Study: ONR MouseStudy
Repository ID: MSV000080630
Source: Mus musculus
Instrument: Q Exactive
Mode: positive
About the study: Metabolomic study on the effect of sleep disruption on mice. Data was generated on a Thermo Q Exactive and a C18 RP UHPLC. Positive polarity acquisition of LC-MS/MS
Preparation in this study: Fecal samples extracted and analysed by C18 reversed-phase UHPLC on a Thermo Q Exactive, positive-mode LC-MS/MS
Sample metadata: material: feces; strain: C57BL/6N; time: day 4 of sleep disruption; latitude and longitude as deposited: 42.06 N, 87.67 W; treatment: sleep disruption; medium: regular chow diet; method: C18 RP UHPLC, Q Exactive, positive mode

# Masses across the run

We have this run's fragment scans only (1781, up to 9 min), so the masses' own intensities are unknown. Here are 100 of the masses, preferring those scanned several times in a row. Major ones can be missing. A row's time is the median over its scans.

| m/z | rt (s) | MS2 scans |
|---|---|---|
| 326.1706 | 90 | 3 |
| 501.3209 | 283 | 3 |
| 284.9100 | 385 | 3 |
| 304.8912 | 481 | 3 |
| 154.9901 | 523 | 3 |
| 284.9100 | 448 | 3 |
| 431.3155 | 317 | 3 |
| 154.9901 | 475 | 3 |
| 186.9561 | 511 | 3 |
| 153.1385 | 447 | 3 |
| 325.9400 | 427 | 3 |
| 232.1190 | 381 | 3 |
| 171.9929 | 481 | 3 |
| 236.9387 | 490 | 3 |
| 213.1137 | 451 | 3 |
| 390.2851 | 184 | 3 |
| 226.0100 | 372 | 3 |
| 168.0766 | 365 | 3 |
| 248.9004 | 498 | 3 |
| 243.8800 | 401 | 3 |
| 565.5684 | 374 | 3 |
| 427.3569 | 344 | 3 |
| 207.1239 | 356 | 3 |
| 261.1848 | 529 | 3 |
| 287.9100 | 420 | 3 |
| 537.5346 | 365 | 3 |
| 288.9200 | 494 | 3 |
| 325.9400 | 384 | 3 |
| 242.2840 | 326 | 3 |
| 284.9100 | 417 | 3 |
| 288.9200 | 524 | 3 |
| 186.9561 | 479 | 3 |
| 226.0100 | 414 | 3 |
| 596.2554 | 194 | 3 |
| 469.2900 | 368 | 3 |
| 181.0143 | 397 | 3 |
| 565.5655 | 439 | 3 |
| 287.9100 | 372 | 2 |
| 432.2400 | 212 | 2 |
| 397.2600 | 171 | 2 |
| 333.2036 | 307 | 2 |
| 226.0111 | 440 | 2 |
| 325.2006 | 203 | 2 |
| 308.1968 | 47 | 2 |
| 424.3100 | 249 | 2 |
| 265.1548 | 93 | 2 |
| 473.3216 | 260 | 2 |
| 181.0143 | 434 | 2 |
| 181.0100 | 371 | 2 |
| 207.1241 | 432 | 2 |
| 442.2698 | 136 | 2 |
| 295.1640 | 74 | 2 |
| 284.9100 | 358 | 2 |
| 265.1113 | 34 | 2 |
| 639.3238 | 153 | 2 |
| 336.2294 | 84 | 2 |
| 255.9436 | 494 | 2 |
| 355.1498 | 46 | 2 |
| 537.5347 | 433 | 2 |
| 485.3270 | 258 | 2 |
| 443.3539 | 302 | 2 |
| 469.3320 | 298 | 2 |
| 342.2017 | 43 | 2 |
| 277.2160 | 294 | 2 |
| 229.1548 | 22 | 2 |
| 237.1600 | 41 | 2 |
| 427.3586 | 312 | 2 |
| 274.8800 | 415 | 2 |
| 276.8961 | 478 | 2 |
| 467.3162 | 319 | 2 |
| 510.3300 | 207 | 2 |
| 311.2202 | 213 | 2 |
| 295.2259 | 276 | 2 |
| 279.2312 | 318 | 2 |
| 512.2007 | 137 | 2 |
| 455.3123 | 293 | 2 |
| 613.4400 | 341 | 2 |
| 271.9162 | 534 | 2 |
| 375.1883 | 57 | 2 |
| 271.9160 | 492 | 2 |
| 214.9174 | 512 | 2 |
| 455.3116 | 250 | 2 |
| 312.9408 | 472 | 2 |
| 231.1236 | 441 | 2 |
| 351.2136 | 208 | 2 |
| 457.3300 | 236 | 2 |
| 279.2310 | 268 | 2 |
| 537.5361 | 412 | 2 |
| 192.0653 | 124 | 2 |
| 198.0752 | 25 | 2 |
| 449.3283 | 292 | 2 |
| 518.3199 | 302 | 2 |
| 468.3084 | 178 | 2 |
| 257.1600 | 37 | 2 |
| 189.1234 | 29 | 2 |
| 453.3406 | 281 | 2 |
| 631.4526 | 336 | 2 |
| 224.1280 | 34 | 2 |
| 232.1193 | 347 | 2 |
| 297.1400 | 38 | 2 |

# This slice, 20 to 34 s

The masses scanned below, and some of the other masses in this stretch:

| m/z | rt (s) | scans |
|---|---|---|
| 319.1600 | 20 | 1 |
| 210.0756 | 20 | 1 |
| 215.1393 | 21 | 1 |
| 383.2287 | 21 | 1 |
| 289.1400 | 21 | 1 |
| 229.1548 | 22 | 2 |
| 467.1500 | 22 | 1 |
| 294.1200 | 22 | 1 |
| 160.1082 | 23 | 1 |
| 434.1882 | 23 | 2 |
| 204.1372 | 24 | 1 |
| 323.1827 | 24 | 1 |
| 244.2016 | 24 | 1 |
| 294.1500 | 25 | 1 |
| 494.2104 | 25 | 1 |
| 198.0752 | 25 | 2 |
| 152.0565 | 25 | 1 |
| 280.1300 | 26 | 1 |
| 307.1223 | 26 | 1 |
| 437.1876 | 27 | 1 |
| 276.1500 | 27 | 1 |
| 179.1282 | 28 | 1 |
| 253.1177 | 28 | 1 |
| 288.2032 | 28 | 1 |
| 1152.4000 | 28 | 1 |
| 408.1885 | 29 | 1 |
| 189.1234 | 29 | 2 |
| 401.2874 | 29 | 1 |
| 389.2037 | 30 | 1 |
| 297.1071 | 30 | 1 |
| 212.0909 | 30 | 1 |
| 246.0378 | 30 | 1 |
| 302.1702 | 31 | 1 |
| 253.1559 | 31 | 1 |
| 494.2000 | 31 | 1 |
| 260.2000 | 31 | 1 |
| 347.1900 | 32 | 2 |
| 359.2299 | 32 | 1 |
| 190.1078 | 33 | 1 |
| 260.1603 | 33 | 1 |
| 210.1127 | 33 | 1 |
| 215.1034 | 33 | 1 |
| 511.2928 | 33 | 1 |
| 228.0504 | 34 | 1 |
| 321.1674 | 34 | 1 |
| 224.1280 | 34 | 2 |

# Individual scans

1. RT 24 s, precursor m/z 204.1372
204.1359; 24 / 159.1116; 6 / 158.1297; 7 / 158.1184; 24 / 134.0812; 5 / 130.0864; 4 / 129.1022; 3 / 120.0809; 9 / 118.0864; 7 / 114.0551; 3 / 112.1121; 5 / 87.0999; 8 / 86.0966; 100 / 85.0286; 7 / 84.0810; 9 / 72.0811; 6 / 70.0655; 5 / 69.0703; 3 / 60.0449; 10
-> Ion formula probably C13H18NO+.
Peaks: m/z 120.0809 C8H10N+ (C5H8O lost); m/z 112.1121 C7H14N+ (C6H4O lost); m/z 86.0966 C5H12N+; m/z 84.0810 C5H10N+; m/z 72.0811 C4H10N+; m/z 70.0655 C4H8N+; m/z 60.0449 C2H6NO+

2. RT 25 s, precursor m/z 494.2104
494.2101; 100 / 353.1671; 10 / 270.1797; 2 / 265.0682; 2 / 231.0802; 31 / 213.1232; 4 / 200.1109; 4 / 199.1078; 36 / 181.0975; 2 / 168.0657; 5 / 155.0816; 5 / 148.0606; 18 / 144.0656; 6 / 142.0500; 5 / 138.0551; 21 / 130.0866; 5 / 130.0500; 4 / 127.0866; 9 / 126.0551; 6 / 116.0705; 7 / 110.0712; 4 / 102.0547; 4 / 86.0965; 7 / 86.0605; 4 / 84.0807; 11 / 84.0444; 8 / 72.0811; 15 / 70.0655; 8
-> Small ions: 144.0656 C6H10NO3+, 142.0500 C6H8NO3+, 130.0500 C5H8NO3+, 116.0705 C5H10NO2+, 102.0547 C4H8NO2+, 86.0965 C5H12N+, 86.0605 C4H8NO+, 84.0807 C5H10N+, 84.0444 C4H6NO+, 72.0811 C4H10N+, 70.0655 C4H8N+. Candidate ion formulas, none certain: C27H32N3O4S+, score 0.10. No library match.

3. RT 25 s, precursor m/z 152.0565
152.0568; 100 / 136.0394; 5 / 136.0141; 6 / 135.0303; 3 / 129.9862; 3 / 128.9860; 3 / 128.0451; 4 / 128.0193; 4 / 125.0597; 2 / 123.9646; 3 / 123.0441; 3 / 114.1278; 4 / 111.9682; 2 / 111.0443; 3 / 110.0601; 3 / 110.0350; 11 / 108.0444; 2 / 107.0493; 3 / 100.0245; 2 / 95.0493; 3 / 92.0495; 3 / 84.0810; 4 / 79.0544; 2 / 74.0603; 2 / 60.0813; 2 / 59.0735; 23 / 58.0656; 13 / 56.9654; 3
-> Ion formula C5H6N5O+; adduct and structure open. This scan alone may not settle the call.

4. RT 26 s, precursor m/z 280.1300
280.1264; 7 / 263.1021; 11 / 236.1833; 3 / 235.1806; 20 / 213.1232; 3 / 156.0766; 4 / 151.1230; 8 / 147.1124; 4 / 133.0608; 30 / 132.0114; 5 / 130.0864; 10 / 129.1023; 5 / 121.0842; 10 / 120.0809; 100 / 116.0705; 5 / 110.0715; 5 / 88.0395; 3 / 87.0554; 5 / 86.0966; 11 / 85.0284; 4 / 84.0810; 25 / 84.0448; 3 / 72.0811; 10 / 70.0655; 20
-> Tentatively Phe-Asn, NC(=O)CC(NC(=O)C(N)Cc1ccccc1)C(=O)O or a related isomer (C13H17N3O4, [M+H]+). Likely class: Carboxylic acids and derivatives.
Peaks: m/z 280.1264 C13H18N3O4+ precursor; m/z 263.1021 C13H15N2O4+ (NH3 lost); m/z 151.1230 C9H15N2+; m/z 133.0608 C4H9N2O3+; m/z 130.0864 C6H12NO2+; m/z 129.1023 C6H13N2O+; m/z 120.0809 C8H10N+; m/z 116.0705 C5H10NO2+; m/z 110.0715 C5H8N3+; m/z 87.0554 C3H7N2O+; m/z 86.0966 C5H12N+; m/z 84.0810 C5H10N+; m/z 72.0811 C4H10N+; m/z 70.0655 C4H8N+

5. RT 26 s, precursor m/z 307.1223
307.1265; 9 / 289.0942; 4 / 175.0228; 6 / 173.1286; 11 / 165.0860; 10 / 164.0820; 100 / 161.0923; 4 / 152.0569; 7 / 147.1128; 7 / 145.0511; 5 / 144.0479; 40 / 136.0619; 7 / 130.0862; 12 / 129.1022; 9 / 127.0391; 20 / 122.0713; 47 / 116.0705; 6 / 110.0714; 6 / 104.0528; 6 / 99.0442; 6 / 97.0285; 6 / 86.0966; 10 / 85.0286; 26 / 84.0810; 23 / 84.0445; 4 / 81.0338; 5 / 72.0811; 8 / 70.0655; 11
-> C14H19N4O2S+; most likely C14H19N4O2S as [M]+. No structure assigned.
Possible structures for C14H19N4O2S [M]+ (probability): CC(=O)Nc1nc(C)ncc1C[n+]1csc(CCO)c1C (in silico) 20%; CC(=O)OCCc1sc[n+](Cc2cnc(C)nc2N)c1C 7%; other 73%
Peaks: m/z 164.0820 C8H10N3O+; m/z 147.1128 C6H15N2O2+; m/z 144.0479 C6H10NOS+; m/z 130.0862 C6H12NO2+; m/z 129.1022 C6H13N2O+; m/z 122.0713 C6H8N3+; m/z 116.0705 C5H10NO2+; m/z 110.0714 C5H8N3+; m/z 104.0528 C4H10NS+; m/z 99.0442 C5H7O2+; m/z 97.0285 C5H5O2+; m/z 86.0966 C5H12N+; m/z 85.0286 C4H5O2+; m/z 84.0810 C5H10N+; m/z 81.0338 C5H5O+; m/z 72.0811 C4H10N+; m/z 70.0655 C4H8N+

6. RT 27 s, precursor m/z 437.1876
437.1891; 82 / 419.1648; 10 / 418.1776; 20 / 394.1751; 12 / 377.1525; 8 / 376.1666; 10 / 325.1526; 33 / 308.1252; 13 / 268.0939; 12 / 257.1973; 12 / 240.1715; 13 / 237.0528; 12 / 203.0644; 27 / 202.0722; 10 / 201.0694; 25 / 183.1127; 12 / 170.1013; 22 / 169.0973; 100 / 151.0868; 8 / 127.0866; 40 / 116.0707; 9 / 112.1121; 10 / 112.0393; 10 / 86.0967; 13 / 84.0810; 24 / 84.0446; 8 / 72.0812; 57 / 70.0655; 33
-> C16H29N4O10+; most likely C16H28N4O10 as [M+H]+. No structure assigned. Likely class: Carboxylic acids and derivatives. This scan alone may not settle the call.
Peaks: m/z 437.1891 C16H29N4O10+ precursor; m/z 325.1526 C14H21N4O5+; m/z 308.1252 C14H18N3O5+; m/z 268.0939 C13H16O6+•; m/z 257.1973 C12H25N4O2+; m/z 240.1715 C12H22N3O2+; m/z 237.0528 C13H7N3O2+•; m/z 183.1127 C9H15N2O2+; m/z 169.0973 C8H13N2O2+; m/z 151.0868 C8H11N2O+; m/z 127.0866 C6H11N2O+; m/z 116.0707 C5H10NO2+; m/z 112.1121 C7H14N+; m/z 112.0393 C5H6NO2+; m/z 86.0967 C5H12N+; m/z 84.0810 C5H10N+; m/z 84.0446 C4H6NO+; m/z 72.0812 C4H10N+; m/z 70.0655 C4H8N+

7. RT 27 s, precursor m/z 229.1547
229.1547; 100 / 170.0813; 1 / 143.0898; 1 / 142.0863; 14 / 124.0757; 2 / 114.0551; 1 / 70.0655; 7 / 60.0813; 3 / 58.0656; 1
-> [M]+ of C11H21N2O3, probably Tmap, CC(C(=O)N1CCCC1C(=O)[O-])[N+](C)(C)C.
Possible structures for C11H20N2O3 [M]+ (probability): Tmap, CC(C(=O)N1CCCC1C(=O)[O-])[N+](C)(C)C 71%; other 29%
Peaks: m/z 229.1547 C11H21N2O3+ precursor; m/z 170.0813 C8H12NO3+ (C3H9N lost); m/z 142.0863 C7H12NO2+ (C4H9NO lost); m/z 124.0757 C7H10NO+; m/z 114.0551 C5H8NO2+; m/z 70.0655 C4H8N+ pyrrolinium (proline/pyrrolidine immonium); m/z 60.0813 C3H10N+ protonated trimethylamine; m/z 58.0656 C3H8N+

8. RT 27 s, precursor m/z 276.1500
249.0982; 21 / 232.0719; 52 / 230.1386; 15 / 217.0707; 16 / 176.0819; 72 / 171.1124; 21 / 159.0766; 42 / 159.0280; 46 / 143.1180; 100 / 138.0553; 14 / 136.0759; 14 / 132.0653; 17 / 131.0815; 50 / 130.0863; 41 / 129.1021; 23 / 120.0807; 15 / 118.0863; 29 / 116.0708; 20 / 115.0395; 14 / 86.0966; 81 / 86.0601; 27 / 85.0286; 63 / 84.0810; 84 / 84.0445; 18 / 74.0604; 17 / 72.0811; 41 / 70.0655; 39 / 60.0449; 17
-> Small ions: 120.0807 C8H10N+, 86.0966 C5H12N+, 84.0810 C5H10N+, 74.0604 C3H8NO+, 72.0811 C4H10N+, 70.0655 C4H8N+, 60.0449 C2H6NO+. Formula: undetermined. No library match.

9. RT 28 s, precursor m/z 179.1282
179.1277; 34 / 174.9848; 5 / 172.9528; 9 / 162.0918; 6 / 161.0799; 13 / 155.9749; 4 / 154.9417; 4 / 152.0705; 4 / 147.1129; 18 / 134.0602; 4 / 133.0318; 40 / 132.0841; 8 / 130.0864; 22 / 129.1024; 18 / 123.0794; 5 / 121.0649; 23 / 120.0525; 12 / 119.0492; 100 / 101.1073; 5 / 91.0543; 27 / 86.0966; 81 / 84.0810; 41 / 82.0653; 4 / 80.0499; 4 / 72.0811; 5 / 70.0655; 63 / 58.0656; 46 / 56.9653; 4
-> Ion formula probably C9H15N4+. The call may need more than this one scan.
Peaks: m/z 179.1277 C9H15N4+ precursor; m/z 101.1073 C5H13N2+ (C4H2N2 lost); m/z 91.0543 C7H7+ (C2H8N4 lost); m/z 86.0966 C5H12N+ (C4H3N3 lost); m/z 84.0810 C5H10N+ (C4H5N3 lost); m/z 82.0653 C5H8N+ (C4H7N3 lost); m/z 80.0499 C5H6N+ (C4H9N3 lost); m/z 72.0811 C4H10N+; m/z 70.0655 C4H8N+; m/z 58.0656 C3H8N+

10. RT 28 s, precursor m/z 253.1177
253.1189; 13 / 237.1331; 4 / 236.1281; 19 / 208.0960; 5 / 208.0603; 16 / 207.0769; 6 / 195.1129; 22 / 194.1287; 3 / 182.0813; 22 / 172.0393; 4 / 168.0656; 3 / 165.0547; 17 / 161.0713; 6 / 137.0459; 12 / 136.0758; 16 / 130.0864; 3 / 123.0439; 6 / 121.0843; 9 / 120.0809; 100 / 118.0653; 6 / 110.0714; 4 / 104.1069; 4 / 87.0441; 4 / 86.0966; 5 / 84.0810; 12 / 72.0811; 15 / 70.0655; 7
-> Tentatively H-Phe-Ser-OH, NC(Cc1ccccc1)C(=O)NC(CO)C(=O)O or a related isomer (C12H16N2O4, [M+H]+). Likely class: Carboxylic acids and derivatives.
Possible structures for C12H16N2O4 [M+H]+ (probability): H-Phe-Ser-OH, NC(Cc1ccccc1)C(=O)NC(CO)C(=O)O 40%; CC(N)C(=O)NC(Cc1ccc(O)cc1)C(=O)O 7%; other 53%
Peaks: m/z 253.1189 C12H17N2O4+ precursor; m/z 208.0960 C11H14NO3+ (CH3NO lost); m/z 208.0603 C10H10NO4+ (C2H7N lost); m/z 207.0769 C10H11N2O3+ (C2H6O lost); m/z 195.1129 C10H15N2O2+ (C2H2O2 lost); m/z 182.0813 C9H12NO3+ (C3H5NO lost); m/z 172.0393 C10H6NO2+; m/z 165.0547 C9H9O3+ (C3H8N2O lost); m/z 161.0713 C9H9N2O+ (C3H8O3 lost); m/z 136.0758 C8H10NO+; m/z 123.0439 C7H7O2+; m/z 120.0809 C8H10N+; m/z 118.0653 C8H8N+; m/z 87.0441 C4H7O2+; m/z 86.0966 C5H12N+; m/z 84.0810 C5H10N+; m/z 72.0811 C4H10N+; m/z 70.0655 C4H8N+

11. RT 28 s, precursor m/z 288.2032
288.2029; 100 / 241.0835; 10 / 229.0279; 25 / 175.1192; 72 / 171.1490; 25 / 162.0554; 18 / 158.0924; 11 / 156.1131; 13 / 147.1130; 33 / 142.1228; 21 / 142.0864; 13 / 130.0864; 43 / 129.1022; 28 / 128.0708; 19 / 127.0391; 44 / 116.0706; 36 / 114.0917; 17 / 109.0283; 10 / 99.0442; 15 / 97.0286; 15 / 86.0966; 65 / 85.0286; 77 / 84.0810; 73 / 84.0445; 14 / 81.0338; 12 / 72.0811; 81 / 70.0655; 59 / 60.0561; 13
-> Tentatively isoleucylarginine, CCC(C)C(N)C(=O)NC(CCCN=C(N)N)C(=O)O or a related isomer (C12H25N5O3, [M+H]+). Likely class: Carboxylic acids and derivatives.
Peaks: m/z 288.2029 C12H26N5O3+ precursor; m/z 175.1192 C6H15N4O2+; m/z 171.1490 C9H19N2O+; m/z 158.0924 C6H12N3O2+; m/z 156.1131 C7H14N3O+; m/z 147.1130 C6H15N2O2+; m/z 142.1228 C8H16NO+; m/z 142.0864 C7H12NO2+; m/z 130.0864 C6H12NO2+; m/z 129.1022 C6H13N2O+; m/z 128.0708 C6H10NO2+; m/z 127.0391 C6H7O3+; m/z 116.0706 C5H10NO2+; m/z 114.0917 C6H12NO+; m/z 109.0283 C6H5O2+; m/z 99.0442 C5H7O2+; m/z 97.0286 C5H5O2+; m/z 86.0966 C5H12N+; m/z 85.0286 C4H5O2+; m/z 84.0810 C5H10N+; m/z 84.0445 C4H6NO+; m/z 81.0338 C5H5O+; m/z 72.0811 C4H10N+; m/z 70.0655 C4H8N+

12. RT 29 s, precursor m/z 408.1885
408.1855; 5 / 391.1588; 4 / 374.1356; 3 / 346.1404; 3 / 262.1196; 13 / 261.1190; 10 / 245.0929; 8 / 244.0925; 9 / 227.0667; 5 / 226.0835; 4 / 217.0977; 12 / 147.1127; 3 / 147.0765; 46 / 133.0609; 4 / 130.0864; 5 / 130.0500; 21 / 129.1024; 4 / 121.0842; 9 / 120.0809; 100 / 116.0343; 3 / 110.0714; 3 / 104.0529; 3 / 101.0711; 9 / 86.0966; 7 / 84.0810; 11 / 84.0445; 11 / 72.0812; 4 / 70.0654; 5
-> [M+H]+ of C18H25N5O6; probably Phe-Asn-Gln, NC(=O)CCC(NC(=O)C(CC(N)=O)NC(=O)C(N)Cc1ccccc1)C(=O)O or a near isomer. Likely class: Polypeptides.
Peaks: m/z 408.1855 C18H26N5O6+ precursor; m/z 391.1588 C18H23N4O6+ (NH3 lost); m/z 262.1196 C13H16N3O3+; m/z 261.1190 C9H17N4O5+; m/z 245.0929 C13H13N2O3+; m/z 244.0925 C9H14N3O5+; m/z 227.0667 C9H11N2O5+; m/z 217.0977 C12H13N2O2+; m/z 147.0765 C5H11N2O3+; m/z 130.0864 C6H12NO2+; m/z 130.0500 C5H8NO3+; m/z 129.1024 C6H13N2O+; m/z 120.0809 C8H10N+; m/z 101.0711 C4H9N2O+; m/z 86.0966 C5H12N+; m/z 84.0810 C5H10N+; m/z 84.0445 C4H6NO+; m/z 72.0812 C4H10N+; m/z 70.0654 C4H8N+

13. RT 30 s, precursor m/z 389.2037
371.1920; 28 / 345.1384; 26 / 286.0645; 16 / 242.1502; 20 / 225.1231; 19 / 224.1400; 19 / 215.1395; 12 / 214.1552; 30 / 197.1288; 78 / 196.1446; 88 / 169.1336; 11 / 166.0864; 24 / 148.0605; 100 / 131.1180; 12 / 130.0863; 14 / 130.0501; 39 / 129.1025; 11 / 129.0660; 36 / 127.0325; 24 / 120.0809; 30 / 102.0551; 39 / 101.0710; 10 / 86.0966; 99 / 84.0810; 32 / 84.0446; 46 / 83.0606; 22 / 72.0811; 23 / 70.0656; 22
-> Tentatively Gln-Leu-Glu, CC(C)CC(NC(=O)C(N)CCC(N)=O)C(=O)NC(CCC(=O)O)C(=O)O or a related isomer (C16H28N4O7, [M+H]+).
Possible structures for C16H28N4O7 [M+H]+ (probability): Gln-Leu-Glu, CC(C)CC(NC(=O)C(N)CCC(N)=O)C(=O)NC(CCC(=O)O)C(=O)O 41%; Gln-Ile-Glu, CCC(C)C(NC(=O)C(N)CCC(N)=O)C(=O)NC(CCC(=O)O)C(=O)O 4%; other 55%
Peaks: m/z 371.1920 C16H27N4O6+ (H2O lost); m/z 345.1384 C13H21N4O7+ (C3H8 lost); m/z 242.1502 C11H20N3O3+; m/z 225.1231 C11H17N2O3+; m/z 224.1400 C11H18N3O2+; m/z 215.1395 C10H19N2O3+; m/z 214.1552 C10H20N3O2+; m/z 197.1288 C10H17N2O2+; m/z 196.1446 C10H18N3O+; m/z 169.1336 C9H17N2O+; m/z 166.0864 C9H12NO2+; m/z 148.0605 C5H10NO4+; m/z 131.1180 C6H15N2O+; m/z 130.0863 C6H12NO2+; m/z 130.0501 C5H8NO3+; m/z 129.1025 C6H13N2O+; m/z 129.0660 C5H9N2O2+; m/z 120.0809 C8H10N+; m/z 102.0551 C4H8NO2+; m/z 101.0710 C4H9N2O+; m/z 86.0966 C5H12N+; m/z 84.0810 C5H10N+; m/z 84.0446 C4H6NO+; m/z 83.0606 C4H7N2+; m/z 72.0811 C4H10N+; m/z 70.0656 C4H8N+

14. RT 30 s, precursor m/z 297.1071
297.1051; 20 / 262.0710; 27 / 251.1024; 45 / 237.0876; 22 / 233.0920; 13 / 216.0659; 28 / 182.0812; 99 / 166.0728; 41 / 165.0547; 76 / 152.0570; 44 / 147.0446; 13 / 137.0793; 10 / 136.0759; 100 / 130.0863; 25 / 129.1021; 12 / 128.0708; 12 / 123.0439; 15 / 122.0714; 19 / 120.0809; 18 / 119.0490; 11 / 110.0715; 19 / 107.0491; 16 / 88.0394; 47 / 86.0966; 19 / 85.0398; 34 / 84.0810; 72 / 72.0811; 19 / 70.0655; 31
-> [M+H]+ of C13H16N2O6; probably Aspartyltyrosine, NC(CC(=O)O)C(=O)NC(Cc1ccc(O)cc1)C(=O)O or a near isomer. Likely class: Carboxylic acids and derivatives.
Peaks: m/z 297.1051 C13H17N2O6+ precursor; m/z 262.0710 C13H12NO5+ (H2O + NH3 lost); m/z 251.1024 C12H15N2O4+ (CH2O2 lost); m/z 237.0876 C11H13N2O4+ (C2H4O2 lost); m/z 233.0920 C12H13N2O3+ (CH2O2 + H2O lost); m/z 216.0659 C12H10NO3+; m/z 182.0812 C9H12NO3+; m/z 166.0728 C8H10N2O2+•; m/z 165.0547 C9H9O3+; m/z 152.0570 C7H8N2O2+•; m/z 147.0446 C9H7O2+; m/z 136.0759 C8H10NO+; m/z 130.0863 C6H12NO2+; m/z 129.1021 C6H13N2O+; m/z 128.0708 C6H10NO2+; m/z 123.0439 C7H7O2+; m/z 120.0809 C8H10N+; m/z 119.0490 C8H7O+; m/z 107.0491 C7H7O+; m/z 88.0394 C3H6NO2+; m/z 86.0966 C5H12N+; m/z 85.0398 C3H5N2O+; m/z 84.0810 C5H10N+; m/z 72.0811 C4H10N+; m/z 70.0655 C4H8N+

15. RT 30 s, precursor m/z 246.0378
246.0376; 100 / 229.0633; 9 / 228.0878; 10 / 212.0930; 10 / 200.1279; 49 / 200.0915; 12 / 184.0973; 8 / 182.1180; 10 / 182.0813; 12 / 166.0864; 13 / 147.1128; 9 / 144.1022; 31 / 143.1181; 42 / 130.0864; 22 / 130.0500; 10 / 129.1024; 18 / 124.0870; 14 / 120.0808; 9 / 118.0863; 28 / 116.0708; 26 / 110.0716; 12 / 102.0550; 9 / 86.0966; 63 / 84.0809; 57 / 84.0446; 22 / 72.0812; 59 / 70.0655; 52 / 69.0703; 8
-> Ion formula C10H9NNaO5+; adduct and structure open. This ion alone may not settle the call. Much of the strong signal is not assigned to this ion.

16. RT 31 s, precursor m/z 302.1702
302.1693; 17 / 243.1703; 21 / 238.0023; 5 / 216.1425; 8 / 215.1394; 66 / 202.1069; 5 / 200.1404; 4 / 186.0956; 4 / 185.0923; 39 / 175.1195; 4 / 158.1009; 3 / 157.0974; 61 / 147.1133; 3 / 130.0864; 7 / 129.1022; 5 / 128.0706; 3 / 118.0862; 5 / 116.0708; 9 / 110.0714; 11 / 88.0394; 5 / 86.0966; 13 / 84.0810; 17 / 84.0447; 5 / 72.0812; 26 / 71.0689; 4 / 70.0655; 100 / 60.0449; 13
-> [M+H]+ of C13H23N3O5; probably Ser-Pro-Val, CC(C)C(NC(=O)C1CCCN1C(=O)C(N)CO)C(=O)O or a near isomer. Likely class: Carboxylic acids and derivatives.
Peaks: m/z 302.1693 C13H24N3O5+ precursor; m/z 243.1703 C12H23N2O3+ (CHNO2 lost); m/z 215.1394 C10H19N2O3+ (C3H5NO2 lost); m/z 202.1069 C9H16NO4+; m/z 185.0923 C8H13N2O3+; m/z 157.0974 C7H13N2O2+; m/z 130.0864 C6H12NO2+; m/z 129.1022 C6H13N2O+; m/z 118.0862 C5H12NO2+; m/z 116.0708 C5H10NO2+; m/z 110.0714 C5H8N3+; m/z 88.0394 C3H6NO2+; m/z 86.0966 C5H12N+; m/z 84.0810 C5H10N+; m/z 84.0447 C4H6NO+; m/z 72.0812 C4H10N+; m/z 70.0655 C4H8N+; m/z 60.0449 C2H6NO+

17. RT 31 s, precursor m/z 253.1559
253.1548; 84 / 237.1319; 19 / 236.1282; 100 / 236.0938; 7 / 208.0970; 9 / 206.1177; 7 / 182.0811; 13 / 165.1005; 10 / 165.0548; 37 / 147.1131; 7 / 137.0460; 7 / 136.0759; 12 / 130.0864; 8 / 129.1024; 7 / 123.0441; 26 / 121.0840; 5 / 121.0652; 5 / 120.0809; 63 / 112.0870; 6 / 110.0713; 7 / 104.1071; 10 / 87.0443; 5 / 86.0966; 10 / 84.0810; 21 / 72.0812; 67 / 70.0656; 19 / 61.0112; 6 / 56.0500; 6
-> [M+H]+ of C13H20N2O3, probably N-(4-aminobutyl)-3-(3,4-dihydroxyphenyl)propanimidic acid, NCCCCNC(=O)CCc1ccc(O)c(O)c1. Likely class: Phenols.
Possible structures for C13H20N2O3 [M+H]+ (probability): N-(4-aminobutyl)-3-(3,4-dihydroxyphenyl)propanimidic acid, NCCCCNC(=O)CCc1ccc(O)c(O)c1 71%; other 29%
Peaks: m/z 253.1548 C13H21N2O3+ precursor; m/z 236.1282 C13H18NO3+ (NH3 lost); m/z 208.0970 C11H14NO3+ (C2H7N lost); m/z 206.1177 C12H16NO2+ (CH5NO lost); m/z 182.0811 C9H12NO3+ (piece *NC(=O)CCc1ccc(O)c(O)c1); m/z 165.0548 C9H9O3+ (piece *C(=O)CCc1ccc(O)c(O)c1); m/z 147.1131 C6H15N2O2+; m/z 136.0759 C8H10NO+; m/z 130.0864 C6H12NO2+; m/z 129.1024 C6H13N2O+ (piece *CC(=O)NCCCCN); m/z 123.0441 C7H7O2+ (piece *Cc1ccc(O)c(O)c1); m/z 121.0652 C8H9O+; m/z 120.0809 C8H10N+; m/z 104.1071 C5H14NO+; m/z 87.0443 C4H7O2+; m/z 86.0966 C5H12N+; m/z 84.0810 C5H10N+; m/z 72.0812 C4H10N+ (piece *CCCCN); m/z 70.0656 C4H8N+; m/z 56.0500 C3H6N+

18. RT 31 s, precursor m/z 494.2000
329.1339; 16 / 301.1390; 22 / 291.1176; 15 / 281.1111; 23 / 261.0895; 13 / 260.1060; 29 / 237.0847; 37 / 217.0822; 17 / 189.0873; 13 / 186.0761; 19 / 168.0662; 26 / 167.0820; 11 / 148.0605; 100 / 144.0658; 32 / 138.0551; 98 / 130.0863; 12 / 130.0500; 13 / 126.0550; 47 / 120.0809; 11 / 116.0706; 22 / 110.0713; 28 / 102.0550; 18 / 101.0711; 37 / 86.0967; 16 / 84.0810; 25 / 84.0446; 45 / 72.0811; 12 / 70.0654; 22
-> Tentatively CC(=O)NC1C(O)OC(CO)C(O)C1OC(C)C(=O)NC(C)C(=O)NC(CCC(=O)O)C(=O)O or a related isomer (C19H31N3O12, [M+H]+).
Possible structures for C19H31N3O12 [M+H]+ (probability): CC(=O)NC1C(O)OC(CO)C(O)C1OC(C)C(=O)NC(C)C(=O)NC(CCC(=O)O)C(=O)O 28%; other 72%
Peaks: m/z 329.1339 C14H21N2O7+; m/z 301.1390 C13H21N2O6+; m/z 291.1176 C11H19N2O7+; m/z 260.1060 C18H14NO+; m/z 217.0822 C8H13N2O5+; m/z 189.0873 C7H13N2O4+; m/z 186.0761 C8H12NO4+; m/z 168.0662 C8H10NO3+; m/z 167.0820 C8H11N2O2+; m/z 148.0605 C5H10NO4+; m/z 144.0658 C6H10NO3+; m/z 138.0551 C7H8NO2+; m/z 130.0863 C6H12NO2+; m/z 130.0500 C5H8NO3+; m/z 126.0550 C6H8NO2+; m/z 120.0809 C8H10N+; m/z 116.0706 C5H10NO2+; m/z 110.0713 C5H8N3+; m/z 102.0550 C4H8NO2+; m/z 101.0711 C4H9N2O+; m/z 86.0967 C5H12N+; m/z 84.0810 C5H10N+; m/z 84.0446 C4H6NO+; m/z 72.0811 C4H10N+; m/z 70.0654 C4H8N+

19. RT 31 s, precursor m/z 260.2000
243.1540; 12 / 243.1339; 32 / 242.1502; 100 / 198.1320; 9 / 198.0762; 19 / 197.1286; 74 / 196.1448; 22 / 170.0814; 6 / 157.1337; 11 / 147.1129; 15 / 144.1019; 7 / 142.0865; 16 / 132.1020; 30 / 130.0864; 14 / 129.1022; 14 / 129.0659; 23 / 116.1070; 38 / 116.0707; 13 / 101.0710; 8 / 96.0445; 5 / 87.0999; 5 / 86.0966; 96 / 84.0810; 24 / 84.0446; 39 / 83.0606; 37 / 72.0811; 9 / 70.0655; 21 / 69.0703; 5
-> Small ions: 86.0966 C5H12N+, 84.0810 C5H10N+, 84.0446 C4H6NO+, 72.0811 C4H10N+, 70.0655 C4H8N+, 69.0703 C5H9+. Formula: undetermined. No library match.

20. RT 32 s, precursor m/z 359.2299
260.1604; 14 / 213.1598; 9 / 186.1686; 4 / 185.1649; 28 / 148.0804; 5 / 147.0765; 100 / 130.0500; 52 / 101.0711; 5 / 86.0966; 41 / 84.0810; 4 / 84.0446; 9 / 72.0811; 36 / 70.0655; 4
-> C16H31N4O5+; most likely C16H30N4O5 as [M+H]+. No structure assigned. Likely class: Polypeptides.
Possible structures for C16H30N4O5 [M+H]+ (probability): Val-Leu-Gln, CC(C)CC(NC(=O)C(N)C(C)C)C(=O)NC(CCC(N)=O)C(=O)O 21%; Val-Ile-Gln, CCC(C)C(NC(=O)C(N)C(C)C)C(=O)NC(CCC(N)=O)C(=O)O 12%; other 67%
Peaks: m/z 260.1604 C11H22N3O4+ (C5H9NO lost); m/z 213.1598 C11H21N2O2+; m/z 185.1649 C10H21N2O+; m/z 147.0765 C5H11N2O3+; m/z 130.0500 C5H8NO3+; m/z 101.0711 C4H9N2O+; m/z 86.0966 C5H12N+; m/z 84.0810 C5H10N+; m/z 84.0446 C4H6NO+; m/z 72.0811 C4H10N+; m/z 70.0655 C4H8N+

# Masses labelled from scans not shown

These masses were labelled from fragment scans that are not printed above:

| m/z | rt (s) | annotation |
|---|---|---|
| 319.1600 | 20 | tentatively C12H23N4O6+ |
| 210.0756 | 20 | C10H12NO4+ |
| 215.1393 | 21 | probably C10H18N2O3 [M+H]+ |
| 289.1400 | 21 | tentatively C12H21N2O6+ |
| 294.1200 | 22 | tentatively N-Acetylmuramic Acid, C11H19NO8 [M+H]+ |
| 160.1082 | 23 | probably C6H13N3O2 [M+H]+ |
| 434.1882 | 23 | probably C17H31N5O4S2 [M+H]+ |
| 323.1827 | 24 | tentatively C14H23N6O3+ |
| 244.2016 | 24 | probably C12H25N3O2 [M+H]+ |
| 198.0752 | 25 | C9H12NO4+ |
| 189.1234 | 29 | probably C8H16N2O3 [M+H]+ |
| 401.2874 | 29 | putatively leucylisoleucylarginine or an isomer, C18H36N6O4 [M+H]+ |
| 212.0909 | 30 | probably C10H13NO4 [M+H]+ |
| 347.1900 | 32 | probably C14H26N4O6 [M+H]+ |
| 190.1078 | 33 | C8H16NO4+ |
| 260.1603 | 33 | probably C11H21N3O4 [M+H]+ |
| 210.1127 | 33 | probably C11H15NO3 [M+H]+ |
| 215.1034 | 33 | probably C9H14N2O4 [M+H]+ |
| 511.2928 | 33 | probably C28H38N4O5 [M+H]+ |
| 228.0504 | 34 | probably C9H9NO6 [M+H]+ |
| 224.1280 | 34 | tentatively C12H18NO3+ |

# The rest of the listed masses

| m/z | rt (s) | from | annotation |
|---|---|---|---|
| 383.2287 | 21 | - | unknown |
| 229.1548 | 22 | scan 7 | likely Tmap, C11H21N2O3 [M]+ |
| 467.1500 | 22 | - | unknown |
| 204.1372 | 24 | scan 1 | tentatively C13H18NO+ |
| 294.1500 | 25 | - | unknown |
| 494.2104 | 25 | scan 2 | unknown |
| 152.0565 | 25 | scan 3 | probably C5H6N5O+ |
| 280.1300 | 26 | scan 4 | tentatively Phe-Asn or an isomer, C13H17N3O4 [M+H]+ |
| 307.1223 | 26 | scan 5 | probably C14H19N4O2S [M]+ |
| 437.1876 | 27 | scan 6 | probably C16H28N4O10 [M+H]+ |
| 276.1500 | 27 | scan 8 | unknown |
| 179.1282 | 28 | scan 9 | tentatively C9H15N4+ |
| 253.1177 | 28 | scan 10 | tentatively H-Phe-Ser-OH or an isomer, C12H16N2O4 [M+H]+ |
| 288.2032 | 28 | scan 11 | tentatively isoleucylarginine or an isomer, C12H25N5O3 [M+H]+ |
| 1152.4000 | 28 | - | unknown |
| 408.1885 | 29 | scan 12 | likely Phe-Asn-Gln or an isomer, C18H25N5O6 [M+H]+ |
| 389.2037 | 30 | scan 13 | tentatively Gln-Leu-Glu or an isomer, C16H28N4O7 [M+H]+ |
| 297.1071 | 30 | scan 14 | likely Aspartyltyrosine or an isomer, C13H16N2O6 [M+H]+ |
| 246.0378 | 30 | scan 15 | probably C10H9NNaO5+ (the spectrum may be mixed) |
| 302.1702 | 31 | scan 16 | likely Ser-Pro-Val or an isomer, C13H23N3O5 [M+H]+ |
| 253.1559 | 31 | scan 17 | likely N-(4-aminobutyl)-3-(3,4-dihydroxyphenyl)propanimidic acid, C13H20N2O3 [M+H]+ |
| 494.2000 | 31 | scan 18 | tentatively CC(=O)NC1C(O)OC(CO)C(O)C1OC(C)C(=O)NC(C)C(=O)NC(CCC(=O)O)C(=O)O or an isomer, C19H31N3O12 [M+H]+ |
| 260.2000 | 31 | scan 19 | unknown |
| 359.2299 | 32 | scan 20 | probably C16H30N4O5 [M+H]+ |
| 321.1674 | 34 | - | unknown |